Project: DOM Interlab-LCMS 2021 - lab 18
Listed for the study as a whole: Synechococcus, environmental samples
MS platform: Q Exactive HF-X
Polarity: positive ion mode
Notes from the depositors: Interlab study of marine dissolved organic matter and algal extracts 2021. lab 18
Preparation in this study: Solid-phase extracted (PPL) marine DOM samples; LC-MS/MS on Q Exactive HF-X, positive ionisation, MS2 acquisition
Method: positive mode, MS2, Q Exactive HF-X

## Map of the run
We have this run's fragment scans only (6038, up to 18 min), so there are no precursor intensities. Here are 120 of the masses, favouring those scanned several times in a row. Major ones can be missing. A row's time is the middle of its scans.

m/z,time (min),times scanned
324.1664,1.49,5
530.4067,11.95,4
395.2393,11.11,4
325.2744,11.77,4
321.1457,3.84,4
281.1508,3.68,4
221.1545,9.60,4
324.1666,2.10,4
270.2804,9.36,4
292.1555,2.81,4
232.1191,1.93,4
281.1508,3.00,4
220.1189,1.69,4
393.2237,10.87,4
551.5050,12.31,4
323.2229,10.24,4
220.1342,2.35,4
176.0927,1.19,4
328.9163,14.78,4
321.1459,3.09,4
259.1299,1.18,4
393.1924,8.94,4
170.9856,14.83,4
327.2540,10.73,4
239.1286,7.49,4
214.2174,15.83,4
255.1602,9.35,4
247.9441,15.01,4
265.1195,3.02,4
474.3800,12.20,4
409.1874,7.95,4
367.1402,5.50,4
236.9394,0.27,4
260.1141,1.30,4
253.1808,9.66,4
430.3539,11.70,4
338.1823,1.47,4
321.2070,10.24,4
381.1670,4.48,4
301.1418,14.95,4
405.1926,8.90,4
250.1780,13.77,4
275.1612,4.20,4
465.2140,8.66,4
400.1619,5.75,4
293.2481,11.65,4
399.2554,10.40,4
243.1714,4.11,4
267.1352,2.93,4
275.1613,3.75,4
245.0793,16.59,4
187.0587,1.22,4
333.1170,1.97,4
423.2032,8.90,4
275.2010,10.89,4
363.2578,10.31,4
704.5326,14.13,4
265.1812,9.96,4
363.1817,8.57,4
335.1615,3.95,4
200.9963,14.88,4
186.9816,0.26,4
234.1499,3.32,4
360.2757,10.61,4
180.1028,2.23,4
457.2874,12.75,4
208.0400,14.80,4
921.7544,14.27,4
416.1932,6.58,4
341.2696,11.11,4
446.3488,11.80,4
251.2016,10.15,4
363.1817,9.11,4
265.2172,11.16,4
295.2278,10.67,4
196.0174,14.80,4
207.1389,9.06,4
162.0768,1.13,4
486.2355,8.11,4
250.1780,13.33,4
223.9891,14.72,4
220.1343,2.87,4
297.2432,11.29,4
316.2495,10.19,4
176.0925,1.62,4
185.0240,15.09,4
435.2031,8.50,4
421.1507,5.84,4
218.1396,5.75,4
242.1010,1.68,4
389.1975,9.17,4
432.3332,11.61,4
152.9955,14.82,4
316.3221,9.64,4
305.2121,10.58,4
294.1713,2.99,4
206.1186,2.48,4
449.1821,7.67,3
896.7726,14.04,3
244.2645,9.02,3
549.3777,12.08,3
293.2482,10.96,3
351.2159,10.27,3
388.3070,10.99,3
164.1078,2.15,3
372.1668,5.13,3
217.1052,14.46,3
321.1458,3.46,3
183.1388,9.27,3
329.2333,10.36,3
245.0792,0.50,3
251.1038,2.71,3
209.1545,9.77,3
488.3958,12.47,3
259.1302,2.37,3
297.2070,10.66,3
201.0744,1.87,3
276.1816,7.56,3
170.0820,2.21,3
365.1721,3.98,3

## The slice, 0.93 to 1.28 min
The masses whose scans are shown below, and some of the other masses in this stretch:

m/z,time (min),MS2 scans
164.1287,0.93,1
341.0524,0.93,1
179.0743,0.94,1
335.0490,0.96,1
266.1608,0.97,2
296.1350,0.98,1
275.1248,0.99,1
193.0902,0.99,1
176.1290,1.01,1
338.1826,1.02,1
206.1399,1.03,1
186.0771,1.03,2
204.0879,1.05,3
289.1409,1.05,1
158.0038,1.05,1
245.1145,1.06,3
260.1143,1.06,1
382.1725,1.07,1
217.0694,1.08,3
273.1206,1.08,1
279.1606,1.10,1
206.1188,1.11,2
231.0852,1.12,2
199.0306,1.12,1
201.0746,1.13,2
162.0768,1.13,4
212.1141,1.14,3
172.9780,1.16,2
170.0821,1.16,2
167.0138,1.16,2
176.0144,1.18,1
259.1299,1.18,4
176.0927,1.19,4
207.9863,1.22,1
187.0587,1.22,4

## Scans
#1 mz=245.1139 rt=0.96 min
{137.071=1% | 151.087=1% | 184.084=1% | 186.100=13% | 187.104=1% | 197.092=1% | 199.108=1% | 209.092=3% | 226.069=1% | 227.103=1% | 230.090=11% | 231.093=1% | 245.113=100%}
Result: Likely Palythine, COC1=C(NCC(=O)O)CC(O)(CO)CC1=N (C10H16N2O5, [M+H]+). Estimated probability 0.78. Class: Carboxylic acids and derivatives.
Assigned peaks: 137.071 C7H9N2O+; 151.087 C8H11N2O+ (C2H6O4 lost); 197.092 C9H13N2O3+ (CH4O2 lost); 199.108 C9H15N2O3+ (CH2O2 lost); 209.092 C10H13N2O3+ (2 H2O lost); 227.103 C10H15N2O4+ (H2O lost); 230.090 C9H14N2O5+•; 245.113 C10H17N2O5+ precursor
Possible structures for C10H16N2O5 [M+H]+ (probability): 0.78 Palythine, COC1=C(NCC(=O)O)CC(O)(CO)CC1=N; 0.22 none of these

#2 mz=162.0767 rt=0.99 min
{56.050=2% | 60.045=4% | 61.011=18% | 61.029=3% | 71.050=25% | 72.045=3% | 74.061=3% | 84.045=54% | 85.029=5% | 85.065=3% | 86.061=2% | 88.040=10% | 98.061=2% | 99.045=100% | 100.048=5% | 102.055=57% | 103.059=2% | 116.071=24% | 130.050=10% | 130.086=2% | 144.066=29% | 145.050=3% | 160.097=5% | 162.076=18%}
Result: Composition C6H12NO4+; not identified further. Estimated probability 0.95.
Assigned peaks: 60.045 C2H6NO+; 71.050 C4H7O+ (C2H5NO3 lost); 84.045 C4H6NO+ (C2H6O3 lost); 85.029 C4H5O2+ (C2H7NO2 lost); 88.040 C3H6NO2+ (C3H6O2 lost); 99.045 C5H7O2+ (CH5NO2 lost); 102.055 C4H8NO2+ (C2H4O2 lost); 116.071 C5H10NO2+ (CH2O2 lost); 130.050 C5H8NO3+ (CH4O lost); 144.066 C6H10NO3+ (H2O lost); 162.076 C6H12NO4+ precursor

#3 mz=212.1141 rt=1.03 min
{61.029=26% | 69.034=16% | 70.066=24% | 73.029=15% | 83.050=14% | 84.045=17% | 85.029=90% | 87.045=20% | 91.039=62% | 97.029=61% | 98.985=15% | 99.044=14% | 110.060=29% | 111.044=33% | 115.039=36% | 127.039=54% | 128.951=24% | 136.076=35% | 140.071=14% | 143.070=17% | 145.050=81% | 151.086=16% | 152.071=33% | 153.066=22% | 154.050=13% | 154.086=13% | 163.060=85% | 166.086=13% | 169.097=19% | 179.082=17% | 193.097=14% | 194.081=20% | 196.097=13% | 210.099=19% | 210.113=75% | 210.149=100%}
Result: Ion formula probably C7H18NO6+. A better scan would help confirm this. Estimated probability 0.86.
Assigned peaks: 61.029 C2H5O2+; 69.034 C4H5O+; 73.029 C3H5O2+; 83.050 C5H7O+; 85.029 C4H5O2+; 87.045 C4H7O2+; 91.039 C3H7O3+; 97.029 C5H5O2+; 99.044 C5H7O2+; 111.044 C6H7O2+; 115.039 C5H7O3+; 127.039 C6H7O3+; 145.050 C6H9O4+; 163.060 C6H11O5+

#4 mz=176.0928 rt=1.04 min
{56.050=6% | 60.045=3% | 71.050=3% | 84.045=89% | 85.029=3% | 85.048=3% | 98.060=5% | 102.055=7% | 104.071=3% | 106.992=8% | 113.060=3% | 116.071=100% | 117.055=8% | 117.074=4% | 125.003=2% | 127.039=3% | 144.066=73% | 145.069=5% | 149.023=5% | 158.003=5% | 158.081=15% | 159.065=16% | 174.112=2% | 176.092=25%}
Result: [M+H]+ of C7H13NO4; a weak lead is dimethyl 2-aminopentanedioate, COC(=O)CCC(N)C(=O)OC or something close to it. Estimated probability 0.51. Class: Carboxylic acids and derivatives.
Assigned peaks: 56.050 C3H6N+; 84.045 C4H6NO+ (C3H8O3 lost); 98.060 C5H8NO+ (C2H6O3 lost); 102.055 C4H8NO2+ (C3H6O2 lost); 116.071 C5H10NO2+ (C2H4O2 lost); 117.055 C5H9O3+ (C2H5NO lost); 144.066 C6H10NO3+ (CH4O lost); 158.081 C7H12NO3+ (H2O lost); 159.065 C7H11O4+ (NH3 lost); 176.092 C7H14NO4+ precursor
Possible structures for C7H13NO4 [M+H]+ (probability): 0.40 dimethyl 2-aminopentanedioate, COC(=O)CCC(N)C(=O)OC; 0.60 none of these

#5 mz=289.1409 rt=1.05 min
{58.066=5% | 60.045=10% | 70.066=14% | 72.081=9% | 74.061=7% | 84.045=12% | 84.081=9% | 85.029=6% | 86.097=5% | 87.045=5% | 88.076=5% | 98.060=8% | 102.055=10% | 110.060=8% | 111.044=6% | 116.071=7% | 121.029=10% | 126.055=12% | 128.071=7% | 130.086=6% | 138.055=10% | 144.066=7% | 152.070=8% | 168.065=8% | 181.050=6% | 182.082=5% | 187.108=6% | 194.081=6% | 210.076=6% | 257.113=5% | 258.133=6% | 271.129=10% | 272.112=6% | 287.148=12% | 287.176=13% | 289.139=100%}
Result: Ion formula probably C12H21N2O6+. Estimated probability 0.90.
Assigned peaks: 58.066 C3H8N+; 60.045 C2H6NO+; 70.066 C4H8N+; 72.081 C4H10N+; 74.061 C3H8NO+; 84.045 C4H6NO+; 84.081 C5H10N+; 85.029 C4H5O2+; 86.097 C5H12N+; 87.045 C4H7O2+; 88.076 C4H10NO+; 98.060 C5H8NO+; 102.055 C4H8NO2+; 110.060 C6H8NO+; 111.044 C6H7O2+; 116.071 C5H10NO2+; 121.029 C7H5O2+; 126.055 C6H8NO2+; 128.071 C6H10NO2+; 130.086 C6H12NO2+; 138.055 C7H8NO2+; 144.066 C6H10NO3+; 152.070 C8H10NO2+; 168.065 C8H10NO3+; 181.050 C9H9O4+; 182.082 C9H12NO3+; 187.108 C8H15N2O3+; 194.081 C10H12NO3+; 210.076 C10H12NO4+; 257.113 C11H17N2O5+ (CH4O lost); 271.129 C12H19N2O5+ (H2O lost); 272.112 C12H18NO6+ (NH3 lost); 289.139 C12H21N2O6+ precursor

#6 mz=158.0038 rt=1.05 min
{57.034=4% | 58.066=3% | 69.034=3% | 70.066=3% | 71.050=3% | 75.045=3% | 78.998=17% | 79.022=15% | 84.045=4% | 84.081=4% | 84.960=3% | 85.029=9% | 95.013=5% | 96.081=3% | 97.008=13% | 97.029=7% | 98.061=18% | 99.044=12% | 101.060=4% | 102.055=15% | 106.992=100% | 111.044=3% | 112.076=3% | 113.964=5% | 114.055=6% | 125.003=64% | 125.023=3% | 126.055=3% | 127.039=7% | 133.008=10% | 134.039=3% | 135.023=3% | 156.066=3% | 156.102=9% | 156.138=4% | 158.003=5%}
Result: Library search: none. No confident formula. By mass alone: 97.029 C5H5O2+, 85.029 C4H5O2+.

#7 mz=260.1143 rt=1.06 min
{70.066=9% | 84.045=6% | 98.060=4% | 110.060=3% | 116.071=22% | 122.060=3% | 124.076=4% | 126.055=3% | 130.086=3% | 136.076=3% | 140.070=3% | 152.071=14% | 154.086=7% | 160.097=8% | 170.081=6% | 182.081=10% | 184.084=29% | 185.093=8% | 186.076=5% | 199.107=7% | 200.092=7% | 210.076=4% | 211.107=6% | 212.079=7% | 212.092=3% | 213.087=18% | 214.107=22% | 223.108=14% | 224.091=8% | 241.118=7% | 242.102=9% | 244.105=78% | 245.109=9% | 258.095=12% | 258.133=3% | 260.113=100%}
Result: Ion formula probably C11H18NO6+. A better scan would help confirm this.

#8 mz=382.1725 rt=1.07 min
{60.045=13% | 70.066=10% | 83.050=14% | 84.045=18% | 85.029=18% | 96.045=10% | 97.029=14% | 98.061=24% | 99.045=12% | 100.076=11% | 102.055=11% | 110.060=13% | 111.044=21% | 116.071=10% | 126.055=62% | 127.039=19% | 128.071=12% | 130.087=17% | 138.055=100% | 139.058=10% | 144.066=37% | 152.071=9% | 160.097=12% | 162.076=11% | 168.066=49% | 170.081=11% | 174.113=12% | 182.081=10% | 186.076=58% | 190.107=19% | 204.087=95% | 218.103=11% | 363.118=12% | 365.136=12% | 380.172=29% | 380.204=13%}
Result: [M+H]+ of C15H27NO10; a weak lead is alpha-Fucp-(1->3)-GlcpNAcOMe, COC1OC(CO)C(O)C(OC2OC(C)C(O)C(O)C2O)C1NC(C)=O or something close to it. Estimated probability 0.50. Class: Organooxygen compounds.
Assigned peaks: 60.045 C2H6NO+; 70.066 C4H8N+; 83.050 C5H7O+; 84.045 C4H6NO+; 85.029 C4H5O2+; 96.045 C5H6NO+; 97.029 C5H5O2+; 98.061 C5H8NO+; 99.045 C5H7O2+; 100.076 C5H10NO+; 102.055 C4H8NO2+; 110.060 C6H8NO+; 111.044 C6H7O2+; 116.071 C5H10NO2+; 126.055 C6H8NO2+; 127.039 C6H7O3+; 128.071 C6H10NO2+; 130.087 C6H12NO2+; 138.055 C7H8NO2+; 144.066 C6H10NO3+; 152.071 C8H10NO2+; 160.097 C7H14NO3+; 162.076 C6H12NO4+; 168.066 C8H10NO3+; 170.081 C8H12NO3+; 174.113 C8H16NO3+; 182.081 C9H12NO3+; 186.076 C8H12NO4+; 190.107 C8H16NO4+; 204.087 C8H14NO5+; 218.103 C9H16NO5+

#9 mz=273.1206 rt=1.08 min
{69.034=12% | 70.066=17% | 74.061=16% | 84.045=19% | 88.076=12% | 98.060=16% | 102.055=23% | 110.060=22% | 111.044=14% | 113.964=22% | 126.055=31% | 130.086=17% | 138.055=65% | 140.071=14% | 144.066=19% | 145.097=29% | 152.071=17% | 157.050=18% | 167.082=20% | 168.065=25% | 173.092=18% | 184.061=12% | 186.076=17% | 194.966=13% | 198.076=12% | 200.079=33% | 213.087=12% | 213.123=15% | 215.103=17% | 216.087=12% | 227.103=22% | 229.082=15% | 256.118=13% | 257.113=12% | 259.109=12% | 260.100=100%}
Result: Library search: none. No confident formula. By mass alone: 173.092 C7H13N2O3+, 145.097 C6H13N2O2+, 144.066 C6H10NO3+, 102.055 C4H8NO2+, 98.060 C5H8NO+, 88.076 C4H10NO+, 84.045 C4H6NO+, 74.061 C3H8NO+, 70.066 C4H8N+, 69.034 C4H5O+. Often a marker: 84.045 (glutamate or glutamine fragment), 70.066 (proline immonium); isomers are possible.

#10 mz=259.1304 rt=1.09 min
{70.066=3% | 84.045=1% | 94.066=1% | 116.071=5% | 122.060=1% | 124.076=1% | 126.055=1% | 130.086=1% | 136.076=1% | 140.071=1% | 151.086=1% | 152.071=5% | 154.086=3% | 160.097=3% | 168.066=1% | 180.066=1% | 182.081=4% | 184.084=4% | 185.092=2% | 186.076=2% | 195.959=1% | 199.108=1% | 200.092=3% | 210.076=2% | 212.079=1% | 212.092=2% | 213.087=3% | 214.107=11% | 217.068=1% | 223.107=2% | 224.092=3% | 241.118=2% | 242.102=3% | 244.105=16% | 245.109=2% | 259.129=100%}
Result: Composition C11H19N2O5+; not identified further. Estimated probability 1.00.
Assigned peaks: 70.066 C4H8N+; 84.045 C4H6NO+; 94.066 C6H8N+; 116.071 C5H10NO2+; 122.060 C7H8NO+; 124.076 C7H10NO+; 126.055 C6H8NO2+; 130.086 C6H12NO2+; 136.076 C8H10NO+; 140.071 C7H10NO2+; 151.086 C8H11N2O+; 152.071 C8H10NO2+; 154.086 C8H12NO2+; 160.097 C7H14NO3+ (C4H5NO2 lost); 168.066 C8H10NO3+ (C3H9NO2 lost); 180.066 C9H10NO3+; 182.081 C9H12NO3+ (C2H7NO2 lost); 184.084 C8H12N2O3+•; 185.092 C8H13N2O3+ (C3H6O2 lost); 186.076 C8H12NO4+ (C3H7NO lost); 199.108 C9H15N2O3+ (C2H4O2 lost); 200.092 C9H14NO4+ (C2H5NO lost); 210.076 C10H12NO4+; 212.092 C10H14NO4+ (CH5NO lost); 213.087 C9H13N2O4+ (C2H6O lost); 214.107 C10H16NO4+ (CH3NO lost); 223.107 C11H15N2O3+ (2 H2O lost); 224.092 C11H14NO4+ (H2O + NH3 lost); 241.118 C11H17N2O4+ (H2O lost); 242.102 C11H16NO5+ (NH3 lost); 244.105 C10H16N2O5+•; 259.129 C11H19N2O5+ precursor

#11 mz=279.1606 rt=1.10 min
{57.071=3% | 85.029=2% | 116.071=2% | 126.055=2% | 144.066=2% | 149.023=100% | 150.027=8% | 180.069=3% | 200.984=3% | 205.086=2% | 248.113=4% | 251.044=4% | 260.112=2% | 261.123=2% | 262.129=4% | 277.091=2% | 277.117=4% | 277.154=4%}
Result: Likely formula C16H22O4 ([M+H]+, ion C16H23O4+). Estimated probability 0.97. Class: Benzene and substituted derivatives.
Assigned peaks: 149.023 C8H5O3+
Possible structures for C16H22O4 [M+H]+ (probability): 0.24 Dibutyl phthalate, CCCCOC(=O)c1ccccc1C(=O)OCCCC; 0.05 Diisobutyl phthalate, CC(C)COC(=O)c1ccccc1C(=O)OCC(C)C; 0.03 Butyl isobutyl phthalate, CCCCOC(=O)c1ccccc1C(=O)OCC(C)C; 0.68 none of these

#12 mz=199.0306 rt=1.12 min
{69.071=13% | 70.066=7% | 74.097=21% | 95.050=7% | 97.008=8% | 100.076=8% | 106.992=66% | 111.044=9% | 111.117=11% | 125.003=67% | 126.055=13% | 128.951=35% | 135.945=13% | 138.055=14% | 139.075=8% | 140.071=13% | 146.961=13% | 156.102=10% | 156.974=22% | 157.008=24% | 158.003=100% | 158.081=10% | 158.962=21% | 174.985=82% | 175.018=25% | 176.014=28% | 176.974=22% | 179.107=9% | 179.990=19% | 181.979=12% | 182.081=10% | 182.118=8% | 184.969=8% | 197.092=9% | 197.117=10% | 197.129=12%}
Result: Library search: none. No confident formula.

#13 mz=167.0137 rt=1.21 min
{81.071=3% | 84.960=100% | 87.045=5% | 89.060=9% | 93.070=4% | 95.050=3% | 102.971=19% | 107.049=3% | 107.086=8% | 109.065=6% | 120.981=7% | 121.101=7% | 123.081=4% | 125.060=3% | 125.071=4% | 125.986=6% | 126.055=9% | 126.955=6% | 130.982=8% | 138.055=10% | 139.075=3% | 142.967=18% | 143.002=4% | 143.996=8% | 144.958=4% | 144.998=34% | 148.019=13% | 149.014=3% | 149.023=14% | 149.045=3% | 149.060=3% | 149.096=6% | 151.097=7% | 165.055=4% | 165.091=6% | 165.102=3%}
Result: Likely inorganic or metal-containing ion. A better scan would help confirm this. Estimated probability 0.78.

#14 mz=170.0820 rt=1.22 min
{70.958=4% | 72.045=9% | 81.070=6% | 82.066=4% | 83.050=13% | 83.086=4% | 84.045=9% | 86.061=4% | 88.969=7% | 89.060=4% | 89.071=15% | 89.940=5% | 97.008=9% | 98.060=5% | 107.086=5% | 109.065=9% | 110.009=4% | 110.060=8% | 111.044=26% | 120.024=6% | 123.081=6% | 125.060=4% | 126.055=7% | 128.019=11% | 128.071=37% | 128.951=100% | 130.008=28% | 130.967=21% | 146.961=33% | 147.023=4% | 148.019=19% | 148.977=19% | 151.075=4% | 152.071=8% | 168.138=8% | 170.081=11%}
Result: Composition C8H12NO3+; not identified further. Some main peaks are unassigned, so the spectrum may be mixed.

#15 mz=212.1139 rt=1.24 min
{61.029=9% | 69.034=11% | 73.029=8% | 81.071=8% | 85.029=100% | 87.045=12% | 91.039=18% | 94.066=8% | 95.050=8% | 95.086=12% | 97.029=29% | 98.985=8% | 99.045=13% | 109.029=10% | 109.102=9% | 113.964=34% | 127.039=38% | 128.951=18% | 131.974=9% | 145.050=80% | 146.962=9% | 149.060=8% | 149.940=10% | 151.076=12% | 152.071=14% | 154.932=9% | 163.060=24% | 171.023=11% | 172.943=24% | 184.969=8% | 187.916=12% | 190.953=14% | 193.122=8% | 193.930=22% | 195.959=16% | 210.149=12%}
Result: [M+NH4]+ of C7H14O6; a weak lead is Methyl beta-galactoside, COC1OC(CO)C(O)C(O)C1O or something close to it. Estimated probability 0.63. Class: Organooxygen compounds.
Assigned peaks: 61.029 C2H5O2+; 69.034 C4H5O+; 73.029 C3H5O2+; 81.071 C6H9+; 85.029 C4H5O2+; 87.045 C4H7O2+; 91.039 C3H7O3+; 95.050 C6H7O+; 97.029 C5H5O2+; 99.045 C5H7O2+; 109.029 C6H5O2+; 127.039 C6H7O3+; 145.050 C6H9O4+; 163.060 C6H11O5+
Possible structures for C7H14O6 [M+NH4]+ (probability): 0.11 Methyl beta-galactoside, COC1OC(CO)C(O)C(O)C1O; 0.89 none of these

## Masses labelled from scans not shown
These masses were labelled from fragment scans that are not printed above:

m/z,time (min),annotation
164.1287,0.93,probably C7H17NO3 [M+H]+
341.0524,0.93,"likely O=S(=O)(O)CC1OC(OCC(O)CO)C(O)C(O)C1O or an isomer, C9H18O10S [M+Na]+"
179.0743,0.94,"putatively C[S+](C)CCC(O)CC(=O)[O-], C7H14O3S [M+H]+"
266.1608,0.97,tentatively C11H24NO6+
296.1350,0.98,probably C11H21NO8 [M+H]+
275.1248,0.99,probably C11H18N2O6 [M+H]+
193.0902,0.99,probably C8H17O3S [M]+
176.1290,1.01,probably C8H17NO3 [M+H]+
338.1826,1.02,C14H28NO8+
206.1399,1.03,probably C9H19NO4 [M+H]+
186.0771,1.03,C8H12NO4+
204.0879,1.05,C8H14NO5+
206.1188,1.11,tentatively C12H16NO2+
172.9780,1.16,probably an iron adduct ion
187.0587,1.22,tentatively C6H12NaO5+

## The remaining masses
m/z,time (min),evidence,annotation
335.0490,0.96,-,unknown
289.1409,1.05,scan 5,tentatively C12H21N2O6+
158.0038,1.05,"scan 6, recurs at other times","unknown (perhaps background, or a peak's tail)"
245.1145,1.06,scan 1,"likely Palythine, C10H16N2O5 [M+H]+"
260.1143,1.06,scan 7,tentatively C11H18NO6+
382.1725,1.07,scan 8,"tentatively alpha-Fucp-(1->3)-GlcpNAcOMe or an isomer, C15H27NO10 [M+H]+"
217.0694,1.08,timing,probably [M+Na]+ of the molecule that gives 212.1141 (tentatively Methyl beta-galactoside or an isomer)
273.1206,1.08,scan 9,unknown
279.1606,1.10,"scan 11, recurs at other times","probably C16H22O4 [M+H]+ (perhaps background, or a peak's tail)"
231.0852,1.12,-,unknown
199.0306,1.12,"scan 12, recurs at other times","unknown (perhaps background, or a peak's tail)"
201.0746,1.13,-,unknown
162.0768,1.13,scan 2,C6H12NO4+
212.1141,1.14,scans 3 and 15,"tentatively Methyl beta-galactoside or an isomer, C7H14O6 [M+NH4]+"
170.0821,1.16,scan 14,probably C8H12NO3+ (the spectrum may be mixed)
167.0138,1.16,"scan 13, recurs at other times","probably an inorganic or metal-containing ion (perhaps background, or a peak's tail)"
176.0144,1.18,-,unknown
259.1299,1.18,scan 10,C11H19N2O5+
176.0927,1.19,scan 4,"tentatively dimethyl 2-aminopentanedioate or an isomer, C7H13NO4 [M+H]+"
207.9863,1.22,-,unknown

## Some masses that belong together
- At 1.14 min, 2 masses probably come from one molecule, tentatively Methyl beta-galactoside or an isomer (C7H14O6): 212.1141 [M+NH4]+ and 217.0694 [M+Na]+.